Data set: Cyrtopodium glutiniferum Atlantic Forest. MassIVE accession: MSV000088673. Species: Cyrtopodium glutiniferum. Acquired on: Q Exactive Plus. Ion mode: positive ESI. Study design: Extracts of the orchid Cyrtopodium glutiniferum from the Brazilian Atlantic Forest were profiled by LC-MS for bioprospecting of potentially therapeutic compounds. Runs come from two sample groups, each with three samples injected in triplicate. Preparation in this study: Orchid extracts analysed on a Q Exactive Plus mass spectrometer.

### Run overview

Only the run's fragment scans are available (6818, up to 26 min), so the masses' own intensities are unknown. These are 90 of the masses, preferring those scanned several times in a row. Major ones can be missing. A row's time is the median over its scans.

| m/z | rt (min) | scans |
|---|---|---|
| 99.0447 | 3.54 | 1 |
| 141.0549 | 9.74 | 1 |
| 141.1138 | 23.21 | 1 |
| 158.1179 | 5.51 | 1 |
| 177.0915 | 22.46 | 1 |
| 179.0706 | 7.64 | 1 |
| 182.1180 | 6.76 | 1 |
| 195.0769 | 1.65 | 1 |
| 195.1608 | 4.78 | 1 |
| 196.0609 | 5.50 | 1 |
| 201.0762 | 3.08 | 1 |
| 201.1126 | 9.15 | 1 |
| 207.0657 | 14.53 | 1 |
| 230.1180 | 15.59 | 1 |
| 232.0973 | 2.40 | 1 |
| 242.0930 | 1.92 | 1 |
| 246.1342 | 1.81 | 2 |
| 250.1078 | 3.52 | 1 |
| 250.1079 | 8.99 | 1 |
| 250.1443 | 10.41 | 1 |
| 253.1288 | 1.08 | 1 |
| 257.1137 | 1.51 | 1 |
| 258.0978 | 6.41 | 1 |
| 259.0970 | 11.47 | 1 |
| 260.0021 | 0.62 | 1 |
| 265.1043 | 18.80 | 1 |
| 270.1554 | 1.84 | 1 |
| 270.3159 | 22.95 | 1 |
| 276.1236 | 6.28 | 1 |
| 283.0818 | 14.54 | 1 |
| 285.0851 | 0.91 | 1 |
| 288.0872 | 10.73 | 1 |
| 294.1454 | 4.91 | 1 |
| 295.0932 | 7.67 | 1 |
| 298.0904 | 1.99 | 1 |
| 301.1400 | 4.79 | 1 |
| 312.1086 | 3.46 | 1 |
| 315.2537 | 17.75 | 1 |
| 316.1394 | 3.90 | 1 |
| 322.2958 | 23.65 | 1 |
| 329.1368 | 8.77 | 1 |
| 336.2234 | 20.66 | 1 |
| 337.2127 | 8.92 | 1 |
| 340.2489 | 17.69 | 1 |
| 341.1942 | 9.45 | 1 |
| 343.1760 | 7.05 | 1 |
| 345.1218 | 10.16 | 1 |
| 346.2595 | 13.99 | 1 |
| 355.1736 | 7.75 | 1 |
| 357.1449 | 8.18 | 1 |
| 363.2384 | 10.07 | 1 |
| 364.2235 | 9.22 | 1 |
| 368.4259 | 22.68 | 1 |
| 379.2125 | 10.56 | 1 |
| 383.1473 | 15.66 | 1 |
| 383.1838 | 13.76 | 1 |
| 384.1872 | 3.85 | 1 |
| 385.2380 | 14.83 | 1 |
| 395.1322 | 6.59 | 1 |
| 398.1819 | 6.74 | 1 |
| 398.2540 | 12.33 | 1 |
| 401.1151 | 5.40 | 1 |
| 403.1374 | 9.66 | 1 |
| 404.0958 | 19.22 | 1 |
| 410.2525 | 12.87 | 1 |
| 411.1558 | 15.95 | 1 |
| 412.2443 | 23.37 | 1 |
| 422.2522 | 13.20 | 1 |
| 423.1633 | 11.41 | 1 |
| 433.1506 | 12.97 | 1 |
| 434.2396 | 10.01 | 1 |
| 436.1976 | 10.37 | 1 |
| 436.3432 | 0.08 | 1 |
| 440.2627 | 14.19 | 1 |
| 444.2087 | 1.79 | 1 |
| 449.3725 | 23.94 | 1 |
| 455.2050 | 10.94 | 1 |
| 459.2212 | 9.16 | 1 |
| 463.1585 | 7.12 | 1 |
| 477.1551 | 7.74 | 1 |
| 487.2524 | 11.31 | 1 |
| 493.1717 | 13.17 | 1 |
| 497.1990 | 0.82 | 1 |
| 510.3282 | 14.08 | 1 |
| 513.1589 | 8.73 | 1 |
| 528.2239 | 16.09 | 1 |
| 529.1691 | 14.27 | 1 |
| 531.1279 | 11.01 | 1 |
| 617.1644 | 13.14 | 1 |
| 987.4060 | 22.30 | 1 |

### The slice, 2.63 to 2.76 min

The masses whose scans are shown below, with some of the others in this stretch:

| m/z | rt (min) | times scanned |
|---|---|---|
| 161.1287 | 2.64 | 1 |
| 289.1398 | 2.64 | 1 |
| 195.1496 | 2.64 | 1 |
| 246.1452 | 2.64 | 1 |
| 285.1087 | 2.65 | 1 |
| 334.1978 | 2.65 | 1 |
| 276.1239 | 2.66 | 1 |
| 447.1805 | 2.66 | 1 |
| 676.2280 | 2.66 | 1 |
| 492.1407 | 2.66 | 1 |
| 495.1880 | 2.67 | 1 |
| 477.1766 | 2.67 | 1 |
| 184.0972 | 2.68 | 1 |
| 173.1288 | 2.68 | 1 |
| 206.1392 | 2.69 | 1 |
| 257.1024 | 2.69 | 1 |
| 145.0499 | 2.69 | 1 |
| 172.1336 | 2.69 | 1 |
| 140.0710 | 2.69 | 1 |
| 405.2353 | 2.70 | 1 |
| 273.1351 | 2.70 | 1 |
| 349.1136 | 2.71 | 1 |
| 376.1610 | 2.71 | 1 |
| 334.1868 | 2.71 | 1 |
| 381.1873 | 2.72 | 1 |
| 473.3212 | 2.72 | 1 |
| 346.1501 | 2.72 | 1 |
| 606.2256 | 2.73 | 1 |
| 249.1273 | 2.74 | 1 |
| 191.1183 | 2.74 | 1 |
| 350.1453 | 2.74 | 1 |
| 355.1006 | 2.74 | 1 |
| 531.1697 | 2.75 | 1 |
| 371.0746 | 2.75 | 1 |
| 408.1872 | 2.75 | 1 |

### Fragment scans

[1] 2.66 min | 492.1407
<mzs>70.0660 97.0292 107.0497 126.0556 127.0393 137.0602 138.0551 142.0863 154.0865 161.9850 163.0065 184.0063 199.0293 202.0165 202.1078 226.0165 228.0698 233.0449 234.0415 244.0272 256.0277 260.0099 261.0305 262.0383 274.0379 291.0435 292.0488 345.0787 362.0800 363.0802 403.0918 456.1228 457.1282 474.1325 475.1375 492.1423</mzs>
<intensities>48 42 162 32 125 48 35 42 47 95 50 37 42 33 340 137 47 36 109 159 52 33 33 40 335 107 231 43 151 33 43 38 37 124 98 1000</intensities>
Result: Neutral losses: H2O to 474.1325. Low-mass fragments fit 127.0393 C6H7O3+, 126.0556 C6H8NO2+, 107.0497 C7H7O+, 97.0292 C5H5O2+.

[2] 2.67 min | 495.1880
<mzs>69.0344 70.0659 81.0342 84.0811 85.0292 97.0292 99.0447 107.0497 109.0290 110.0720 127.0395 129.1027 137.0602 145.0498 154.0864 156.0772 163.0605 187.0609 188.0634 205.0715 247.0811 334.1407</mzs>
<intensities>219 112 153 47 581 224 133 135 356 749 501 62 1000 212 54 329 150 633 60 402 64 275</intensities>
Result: Low-mass fragments fit 156.0772 C6H10N3O2+, 129.1027 C6H13N2O+, 127.0395 C6H7O3+, 110.0720 C5H8N3+, 109.0290 C6H5O2+, 107.0497 C7H7O+, 99.0447 C5H7O2+, 97.0292 C5H5O2+, 85.0292 C4H5O2+, 81.0342 C5H5O+, 70.0659 C4H8N+. Commonly read as 110.0720 (histidine immonium), though other structures fit.

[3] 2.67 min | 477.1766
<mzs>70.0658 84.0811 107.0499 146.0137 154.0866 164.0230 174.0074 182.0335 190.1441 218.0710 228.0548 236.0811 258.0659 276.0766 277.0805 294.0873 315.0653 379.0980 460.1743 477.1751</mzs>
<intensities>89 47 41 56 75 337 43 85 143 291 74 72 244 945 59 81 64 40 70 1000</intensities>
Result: Best ion formula, uncertain: C23H26N4NaO6+. This ion alone may not settle the call. (p = 0.52).
Annotated peaks: 477.1751 C23H26N4NaO6+ (precursor); 315.0653 C18H12NaO4+; 294.0873 C14H13N3NaO3+; 276.0766 C14H11N3NaO2+; 258.0659 C14H9N3NaO+; 236.0811 C12H11N3NaO+; 228.0548 C13H7N3Na+; 190.1441 C9H20NO3+; 182.0335 C8H5N3NaO+; 154.0866 C8H12NO2+; 107.0499 C7H7O+; 84.0811 C5H10N+; 70.0658 C4H8N+

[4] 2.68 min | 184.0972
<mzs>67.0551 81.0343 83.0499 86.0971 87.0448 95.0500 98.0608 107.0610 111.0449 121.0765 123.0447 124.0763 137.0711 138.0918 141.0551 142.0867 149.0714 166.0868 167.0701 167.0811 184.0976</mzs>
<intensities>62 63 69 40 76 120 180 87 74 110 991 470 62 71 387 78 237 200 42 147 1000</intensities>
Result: The ion is C9H14NO3+. (p = 1.00).
Annotated peaks: 184.0976 C9H14NO3+ (precursor); 166.0868 C9H12NO2+; 142.0867 C7H12NO2+; 141.0551 C7H9O3+; 138.0918 C8H12NO+; 124.0763 C7H10NO+; 123.0447 C7H7O2+; 111.0449 C6H7O2+; 98.0608 C5H8NO+; 95.0500 C6H7O+; 87.0448 C4H7O2+; 86.0971 C5H12N+; 83.0499 C5H7O+; 81.0343 C5H5O+; 67.0551 C5H7+

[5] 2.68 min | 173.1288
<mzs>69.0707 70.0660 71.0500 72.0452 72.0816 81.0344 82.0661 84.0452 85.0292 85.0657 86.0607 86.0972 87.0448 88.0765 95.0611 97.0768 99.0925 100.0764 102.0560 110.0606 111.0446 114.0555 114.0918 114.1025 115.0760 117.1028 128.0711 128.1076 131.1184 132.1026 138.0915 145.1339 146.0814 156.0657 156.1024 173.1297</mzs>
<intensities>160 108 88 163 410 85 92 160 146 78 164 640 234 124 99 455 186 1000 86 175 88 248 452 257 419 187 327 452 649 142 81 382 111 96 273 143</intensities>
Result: The ion is C8H17N2O2+. (p = 0.99).
Annotated peaks: 173.1297 C8H17N2O2+ (precursor); 156.1024 C8H14NO2+; 145.1339 C7H17N2O+; 138.0915 C8H12NO+; 132.1026 C6H14NO2+; 131.1184 C6H15N2O+; 128.1076 C7H14NO+; 128.0711 C6H10NO2+; 117.1028 C5H13N2O+; 115.0760 C6H11O2+; 114.0918 C6H12NO+; 114.0555 C5H8NO2+; 110.0606 C6H8NO+; 102.0560 C4H8NO2+; 100.0764 C5H10NO+; 99.0925 C5H11N2+; 97.0768 C5H9N2+; 95.0611 C5H7N2+; 88.0765 C4H10NO+; 87.0448 C4H7O2+; 86.0972 C5H12N+; 86.0607 C4H8NO+; 85.0657 C5H9O+; 85.0292 C4H5O2+; 84.0452 C4H6NO+; 82.0661 C5H8N+; 81.0344 C5H5O+; 72.0816 C4H10N+; 72.0452 C3H6NO+; 71.0500 C4H7O+; 70.0660 C4H8N+; 69.0707 C5H9+

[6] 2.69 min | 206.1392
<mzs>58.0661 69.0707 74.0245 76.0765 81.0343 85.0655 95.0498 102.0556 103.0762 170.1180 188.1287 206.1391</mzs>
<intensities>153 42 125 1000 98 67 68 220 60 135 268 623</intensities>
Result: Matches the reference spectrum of Dexpanthenol. Formula C9H19NO4, ion [M+H]+, structure CC(C)(CO)C(O)C(=O)NCCCO. Isomers are not excluded. Compound class: Lipids and lipid-like molecules > Fatty Acyls.
Annotated peaks: 206.1391 C9H20NO4+ (precursor); 188.1287 C9H18NO3+; 170.1180 C9H16NO2+; 103.0762 C5H11O2+ (piece *C(O)C(C)(C)CO); 102.0556 C4H8NO2+ (piece *C(=O)NCCCO); 95.0498 C6H7O+; 85.0655 C5H9O+; 76.0765 C3H10NO+; 74.0245 C2H4NO2+; 69.0707 C5H9+; 58.0661 C3H8N+

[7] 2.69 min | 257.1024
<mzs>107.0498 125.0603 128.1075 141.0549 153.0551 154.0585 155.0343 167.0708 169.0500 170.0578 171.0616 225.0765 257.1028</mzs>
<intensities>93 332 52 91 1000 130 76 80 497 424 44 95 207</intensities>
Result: Ion C12H17O6+, likely [M+H]+ of C12H16O6; structure open. (p = 0.78).
Annotated peaks: 257.1028 C12H17O6+ (precursor); 225.0765 C11H13O5+; 170.0578 C8H10O4+•; 169.0500 C8H9O4+; 167.0708 C9H11O3+; 155.0343 C7H7O4+; 153.0551 C8H9O3+; 141.0549 C7H9O3+; 125.0603 C7H9O2+; 107.0498 C7H7O+

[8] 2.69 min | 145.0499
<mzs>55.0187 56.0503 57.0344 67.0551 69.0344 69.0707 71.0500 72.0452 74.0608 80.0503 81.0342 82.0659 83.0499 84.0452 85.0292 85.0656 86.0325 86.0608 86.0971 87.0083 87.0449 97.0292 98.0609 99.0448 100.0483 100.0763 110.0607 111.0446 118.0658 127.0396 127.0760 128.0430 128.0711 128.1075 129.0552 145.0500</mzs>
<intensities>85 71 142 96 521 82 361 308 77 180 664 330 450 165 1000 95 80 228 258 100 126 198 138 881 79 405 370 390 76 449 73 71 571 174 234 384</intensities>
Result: Neutral losses: H2O to 127.0396, CH2O2 to 99.0448, C2H4O2 to 85.0292, CH2O2 + H2O to 81.0342. Low-mass fragments fit 129.0552 C6H9O3+, 127.0396 C6H7O3+, 111.0446 C6H7O2+, 110.0607 C6H8NO+, 99.0448 C5H7O2+, 97.0292 C5H5O2+, 87.0449 C4H7O2+, 87.0083 C3H3O3+, 85.0656 C5H9O+, 85.0292 C4H5O2+, 84.0452 C4H6NO+, 83.0499 C5H7O+, 82.0659 C5H8N+, 81.0342 C5H5O+, 80.0503 C5H6N+, 72.0452 C3H6NO+, 71.0500 C4H7O+, 69.0707 C5H9+. Commonly read as 84.0452 (glutamate or glutamine fragment), though other structures fit.

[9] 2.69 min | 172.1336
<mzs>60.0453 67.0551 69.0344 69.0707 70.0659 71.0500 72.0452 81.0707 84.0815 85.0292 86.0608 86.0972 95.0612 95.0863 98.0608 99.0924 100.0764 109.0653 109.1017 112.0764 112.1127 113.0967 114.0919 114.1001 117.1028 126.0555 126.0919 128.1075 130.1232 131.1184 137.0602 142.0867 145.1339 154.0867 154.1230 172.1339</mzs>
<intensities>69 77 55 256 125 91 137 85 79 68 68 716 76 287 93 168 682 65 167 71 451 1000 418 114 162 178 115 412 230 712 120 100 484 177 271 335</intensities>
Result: The ion is C9H18NO2+. (p = 0.98).
Annotated peaks: 172.1339 C9H18NO2+ (precursor); 154.1230 C9H16NO+; 142.0867 C7H12NO2+; 130.1232 C7H16NO+; 128.1075 C7H14NO+; 126.0919 C7H12NO+; 114.0919 C6H12NO+; 113.0967 C7H13O+; 112.1127 C7H14N+; 112.0764 C6H10NO+; 109.1017 C8H13+; 109.0653 C7H9O+; 100.0764 C5H10NO+; 98.0608 C5H8NO+; 95.0863 C7H11+; 86.0972 C5H12N+; 86.0608 C4H8NO+; 85.0292 C4H5O2+; 84.0815 C5H10N+; 81.0707 C6H9+; 72.0452 C3H6NO+; 71.0500 C4H7O+; 70.0659 C4H8N+; 69.0707 C5H9+; 69.0344 C4H5O+; 67.0551 C5H7+; 60.0453 C2H6NO+

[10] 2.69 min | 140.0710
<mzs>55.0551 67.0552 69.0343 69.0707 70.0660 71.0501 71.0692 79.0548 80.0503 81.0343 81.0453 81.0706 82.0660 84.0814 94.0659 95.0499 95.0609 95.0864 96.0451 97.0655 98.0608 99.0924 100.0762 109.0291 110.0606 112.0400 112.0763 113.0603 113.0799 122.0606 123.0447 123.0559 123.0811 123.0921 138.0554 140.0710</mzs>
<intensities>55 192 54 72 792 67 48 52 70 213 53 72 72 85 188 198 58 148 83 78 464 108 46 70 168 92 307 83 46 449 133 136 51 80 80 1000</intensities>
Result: The ion is C7H10NO2+. (p = 0.99).
Annotated peaks: 140.0710 C7H10NO2+ (precursor); 123.0447 C7H7O2+; 122.0606 C7H8NO+; 113.0603 C6H9O2+; 112.0763 C6H10NO+; 112.0400 C5H6NO2+; 110.0606 C6H8NO+; 109.0291 C6H5O2+; 98.0608 C5H8NO+; 97.0655 C6H9O+; 96.0451 C5H6NO+; 95.0499 C6H7O+; 94.0659 C6H8N+; 84.0814 C5H10N+; 82.0660 C5H8N+; 81.0706 C6H9+; 81.0343 C5H5O+; 80.0503 C5H6N+; 79.0548 C6H7+; 71.0501 C4H7O+; 70.0660 C4H8N+; 69.0707 C5H9+; 69.0343 C4H5O+; 67.0552 C5H7+; 55.0551 C4H7+

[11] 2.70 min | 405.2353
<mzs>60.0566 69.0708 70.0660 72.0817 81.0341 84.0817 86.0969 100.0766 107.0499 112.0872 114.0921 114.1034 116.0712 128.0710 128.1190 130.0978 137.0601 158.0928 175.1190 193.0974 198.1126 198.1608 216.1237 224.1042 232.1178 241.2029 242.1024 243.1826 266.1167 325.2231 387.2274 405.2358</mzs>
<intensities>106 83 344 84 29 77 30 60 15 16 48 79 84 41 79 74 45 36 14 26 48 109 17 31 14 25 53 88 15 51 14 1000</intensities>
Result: Ion C17H33N4O7+, likely [M+H]+ of C17H32N4O7; structure open. (p = 0.77). Class: Carboxylic acids and derivatives.
Annotated peaks: 405.2358 C17H33N4O7+ (precursor); 243.1826 C11H23N4O2+; 242.1024 C9H14N4O4+•; 241.2029 C12H25N4O+; 216.1237 C10H18NO4+; 198.1608 C10H20N3O+; 193.0974 C10H13N2O2+; 175.1190 C6H15N4O2+; 158.0928 C6H12N3O2+; 137.0601 C8H9O2+; 130.0978 C5H12N3O+; 128.1190 C6H14N3+; 128.0710 C6H10NO2+; 116.0712 C5H10NO2+; 114.1034 C5H12N3+; 114.0921 C6H12NO+; 112.0872 C5H10N3+; 107.0499 C7H7O+; 100.0766 C5H10NO+; 86.0969 C5H12N+; 84.0817 C5H10N+; 81.0341 C5H5O+; 72.0817 C4H10N+; 70.0660 C4H8N+; 69.0708 C5H9+

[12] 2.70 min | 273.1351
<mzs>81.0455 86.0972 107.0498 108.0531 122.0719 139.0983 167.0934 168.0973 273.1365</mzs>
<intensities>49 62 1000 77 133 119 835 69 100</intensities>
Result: Level 4: C14H16N4O2 | [M+H]+.
Annotated peaks: 273.1365 C14H17N4O2+ (precursor); 167.0934 C7H11N4O+; 139.0983 C6H11N4+; 122.0719 C6H8N3+; 107.0498 C7H7O+; 86.0972 C5H12N+; 81.0455 C4H5N2+

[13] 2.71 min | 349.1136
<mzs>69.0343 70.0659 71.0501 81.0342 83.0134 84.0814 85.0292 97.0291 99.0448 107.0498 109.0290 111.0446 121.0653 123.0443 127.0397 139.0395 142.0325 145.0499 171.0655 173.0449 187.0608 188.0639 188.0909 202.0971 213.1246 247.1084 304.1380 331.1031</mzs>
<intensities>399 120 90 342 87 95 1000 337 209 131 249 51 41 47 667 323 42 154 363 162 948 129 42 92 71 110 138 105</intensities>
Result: Ion C14H21O10+; neutral C14H20O10, RDBE 5; structure open.
Annotated peaks: 331.1031 C14H19O9+; 187.0608 C8H11O5+; 173.0449 C7H9O5+; 171.0655 C8H11O4+; 145.0499 C6H9O4+; 139.0395 C7H7O3+; 127.0397 C6H7O3+; 123.0443 C7H7O2+; 121.0653 C8H9O+; 111.0446 C6H7O2+; 109.0290 C6H5O2+; 107.0498 C7H7O+; 99.0448 C5H7O2+; 97.0291 C5H5O2+; 85.0292 C4H5O2+; 83.0134 C4H3O2+; 81.0342 C5H5O+; 71.0501 C4H7O+; 69.0343 C4H5O+

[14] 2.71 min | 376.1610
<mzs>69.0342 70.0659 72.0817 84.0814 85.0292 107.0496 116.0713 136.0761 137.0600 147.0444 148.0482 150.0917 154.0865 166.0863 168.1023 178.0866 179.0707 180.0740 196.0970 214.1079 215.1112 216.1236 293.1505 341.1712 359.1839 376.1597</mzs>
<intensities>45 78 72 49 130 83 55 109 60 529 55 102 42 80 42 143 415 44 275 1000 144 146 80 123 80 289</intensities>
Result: Best ion formula, uncertain: C16H26NO9+. (p = 0.79).
Annotated peaks: 376.1597 C16H26NO9+ (precursor); 216.1236 C10H18NO4+; 214.1079 C10H16NO4+; 196.0970 C10H14NO3+; 179.0707 C10H11O3+; 178.0866 C10H12NO2+; 168.1023 C9H14NO2+; 166.0863 C9H12NO2+; 154.0865 C8H12NO2+; 150.0917 C9H12NO+; 147.0444 C9H7O2+; 137.0600 C8H9O2+; 136.0761 C8H10NO+; 116.0713 C5H10NO2+; 107.0496 C7H7O+; 85.0292 C4H5O2+; 84.0814 C5H10N+; 72.0817 C4H10N+; 70.0659 C4H8N+; 69.0342 C4H5O+

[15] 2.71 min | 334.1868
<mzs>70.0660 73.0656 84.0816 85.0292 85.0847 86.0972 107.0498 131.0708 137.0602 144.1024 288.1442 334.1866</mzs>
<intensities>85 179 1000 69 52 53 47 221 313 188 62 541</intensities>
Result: Best ion formula, uncertain: C15H28NO7+. This spectrum alone may not be enough to confirm it. (p = 0.67).
Annotated peaks: 334.1866 C15H28NO7+ (precursor); 137.0602 C8H9O2+; 131.0708 C6H11O3+; 107.0498 C7H7O+; 85.0292 C4H5O2+; 73.0656 C4H9O+

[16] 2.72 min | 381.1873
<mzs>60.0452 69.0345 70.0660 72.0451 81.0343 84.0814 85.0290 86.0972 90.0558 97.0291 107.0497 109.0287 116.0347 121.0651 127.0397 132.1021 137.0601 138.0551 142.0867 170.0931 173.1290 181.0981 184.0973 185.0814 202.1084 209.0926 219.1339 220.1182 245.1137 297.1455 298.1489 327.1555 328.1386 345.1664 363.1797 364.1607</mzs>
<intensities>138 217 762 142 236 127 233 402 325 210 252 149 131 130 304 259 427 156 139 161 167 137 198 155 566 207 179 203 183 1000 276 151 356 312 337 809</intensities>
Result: Ion C15H29N2O9+, likely [M+H]+ of C15H28N2O9; structure open. (p = 0.81).
Annotated peaks: 297.1455 C14H21N2O5+; 245.1137 C10H17N2O5+; 220.1182 C9H18NO5+; 209.0926 C10H13N2O3+; 202.1084 C9H16NO4+; 185.0814 C9H13O4+; 184.0973 C9H14NO3+; 181.0981 C9H13N2O2+; 173.1290 C8H17N2O2+; 142.0867 C7H12NO2+; 138.0551 C7H8NO2+; 137.0601 C8H9O2+; 132.1021 C6H14NO2+; 127.0397 C6H7O3+; 121.0651 C8H9O+; 116.0347 C4H6NO3+; 109.0287 C6H5O2+; 107.0497 C7H7O+; 97.0291 C5H5O2+; 90.0558 C3H8NO2+; 86.0972 C5H12N+; 85.0290 C4H5O2+; 84.0814 C5H10N+; 81.0343 C5H5O+; 72.0451 C3H6NO+; 70.0660 C4H8N+; 69.0345 C4H5O+; 60.0452 C2H6NO+

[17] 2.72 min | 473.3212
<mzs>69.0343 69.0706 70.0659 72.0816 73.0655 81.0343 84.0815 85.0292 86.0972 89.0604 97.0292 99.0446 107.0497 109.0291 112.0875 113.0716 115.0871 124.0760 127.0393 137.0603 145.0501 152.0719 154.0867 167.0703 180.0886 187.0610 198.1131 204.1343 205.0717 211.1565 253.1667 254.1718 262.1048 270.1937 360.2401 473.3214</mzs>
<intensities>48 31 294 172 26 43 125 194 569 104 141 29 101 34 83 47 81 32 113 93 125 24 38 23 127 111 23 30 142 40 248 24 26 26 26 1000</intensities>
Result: Low-mass fragments fit 154.0867 C8H12NO2+, 145.0501 C6H9O4+, 137.0603 C8H9O2+, 127.0393 C6H7O3+, 124.0760 C7H10NO+, 115.0871 C5H11N2O+, 113.0716 C5H9N2O+, 112.0875 C5H10N3+, 109.0291 C6H5O2+, 107.0497 C7H7O+, 99.0446 C5H7O2+, 97.0292 C5H5O2+, 89.0604 C4H9O2+, 86.0972 C5H12N+, 85.0292 C4H5O2+, 84.0815 C5H10N+, 81.0343 C5H5O+, 72.0816 C4H10N+, 70.0659 C4H8N+, 69.0706 C5H9+, 69.0343 C4H5O+. Commonly read as 89.0604 (polyethylene glycol unit), 86.0972 (leucine or isoleucine immonium), 84.0815 (lysine or pipecolate immonium), though other structures fit.

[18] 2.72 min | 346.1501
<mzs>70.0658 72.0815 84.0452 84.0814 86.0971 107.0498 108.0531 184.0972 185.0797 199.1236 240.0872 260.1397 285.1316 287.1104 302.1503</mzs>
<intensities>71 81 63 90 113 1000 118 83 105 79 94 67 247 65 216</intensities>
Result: Best ion formula, uncertain: C15H24NO8+. (p = 0.68).
Annotated peaks: 240.0872 C11H14NO5+; 184.0972 C9H14NO3+; 107.0498 C7H7O+; 86.0971 C5H12N+; 84.0814 C5H10N+; 84.0452 C4H6NO+; 72.0815 C4H10N+; 70.0658 C4H8N+
Possible structures for C15H20O8 [M+NH4]+ (probability): Salicin, 6'-acetate, CC(=O)OCC1OC(Oc2ccccc2CO)C(O)C(O)C1O: 20%; CCC(=O)OC1OC(Oc2ccccc2CO)C(O)C(O)C1O: 3%; not listed: 77%

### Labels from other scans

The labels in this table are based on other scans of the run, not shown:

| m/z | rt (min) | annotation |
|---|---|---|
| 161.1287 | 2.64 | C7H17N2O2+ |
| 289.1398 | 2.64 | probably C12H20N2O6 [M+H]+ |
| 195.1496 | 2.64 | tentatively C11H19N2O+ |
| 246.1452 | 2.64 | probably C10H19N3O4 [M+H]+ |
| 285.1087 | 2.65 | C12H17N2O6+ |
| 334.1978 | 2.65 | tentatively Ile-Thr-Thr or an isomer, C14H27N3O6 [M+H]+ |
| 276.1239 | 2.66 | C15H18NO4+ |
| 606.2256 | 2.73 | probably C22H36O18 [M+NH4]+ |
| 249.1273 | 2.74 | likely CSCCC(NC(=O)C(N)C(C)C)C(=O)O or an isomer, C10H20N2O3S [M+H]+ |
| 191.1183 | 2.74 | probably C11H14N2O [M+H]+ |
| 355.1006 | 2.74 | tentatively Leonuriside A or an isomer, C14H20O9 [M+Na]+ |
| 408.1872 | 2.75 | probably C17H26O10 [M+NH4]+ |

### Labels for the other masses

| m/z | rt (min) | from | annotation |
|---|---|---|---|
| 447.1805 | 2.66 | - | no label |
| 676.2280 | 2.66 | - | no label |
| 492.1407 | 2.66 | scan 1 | no label |
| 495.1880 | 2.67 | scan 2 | no label |
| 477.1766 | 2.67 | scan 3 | tentatively C23H26N4NaO6+ |
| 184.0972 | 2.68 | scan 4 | C9H14NO3+ |
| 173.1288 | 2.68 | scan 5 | C8H17N2O2+ |
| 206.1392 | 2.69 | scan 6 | putatively Dexpanthenol, C9H19NO4 [M+H]+ |
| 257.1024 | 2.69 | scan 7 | probably C12H16O6 [M+H]+ |
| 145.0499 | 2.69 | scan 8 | no label |
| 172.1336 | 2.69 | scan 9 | C9H18NO2+ |
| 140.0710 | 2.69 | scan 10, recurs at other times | C7H10NO2+ (perhaps background, or a peak's tail) |
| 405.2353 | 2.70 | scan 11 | probably C17H32N4O7 [M+H]+ |
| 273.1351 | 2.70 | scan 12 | probably C14H16N4O2 [M+H]+ |
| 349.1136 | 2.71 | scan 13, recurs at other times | C14H21O10+ (perhaps background, or a peak's tail) |
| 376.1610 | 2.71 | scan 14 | tentatively C16H26NO9+ |
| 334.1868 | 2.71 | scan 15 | tentatively C15H28NO7+ |
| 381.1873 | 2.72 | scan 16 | probably C15H28N2O9 [M+H]+ |
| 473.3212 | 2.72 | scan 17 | no label |
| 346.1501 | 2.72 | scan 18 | tentatively C15H24NO8+ |
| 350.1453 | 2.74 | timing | probably [M+NH4]+ of the molecule that gives 355.1006 (tentatively Leonuriside A or an isomer) |
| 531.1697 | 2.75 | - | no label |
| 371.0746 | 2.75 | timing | probably [M+K]+ of the molecule that gives 355.1006 (tentatively Leonuriside A or an isomer) |

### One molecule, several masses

- At 2.74 min, 3 masses probably come from one molecule, tentatively Leonuriside A or an isomer (C14H20O9): 355.1006 [M+Na]+, 350.1453 [M+NH4]+ and 371.0746 [M+K]+.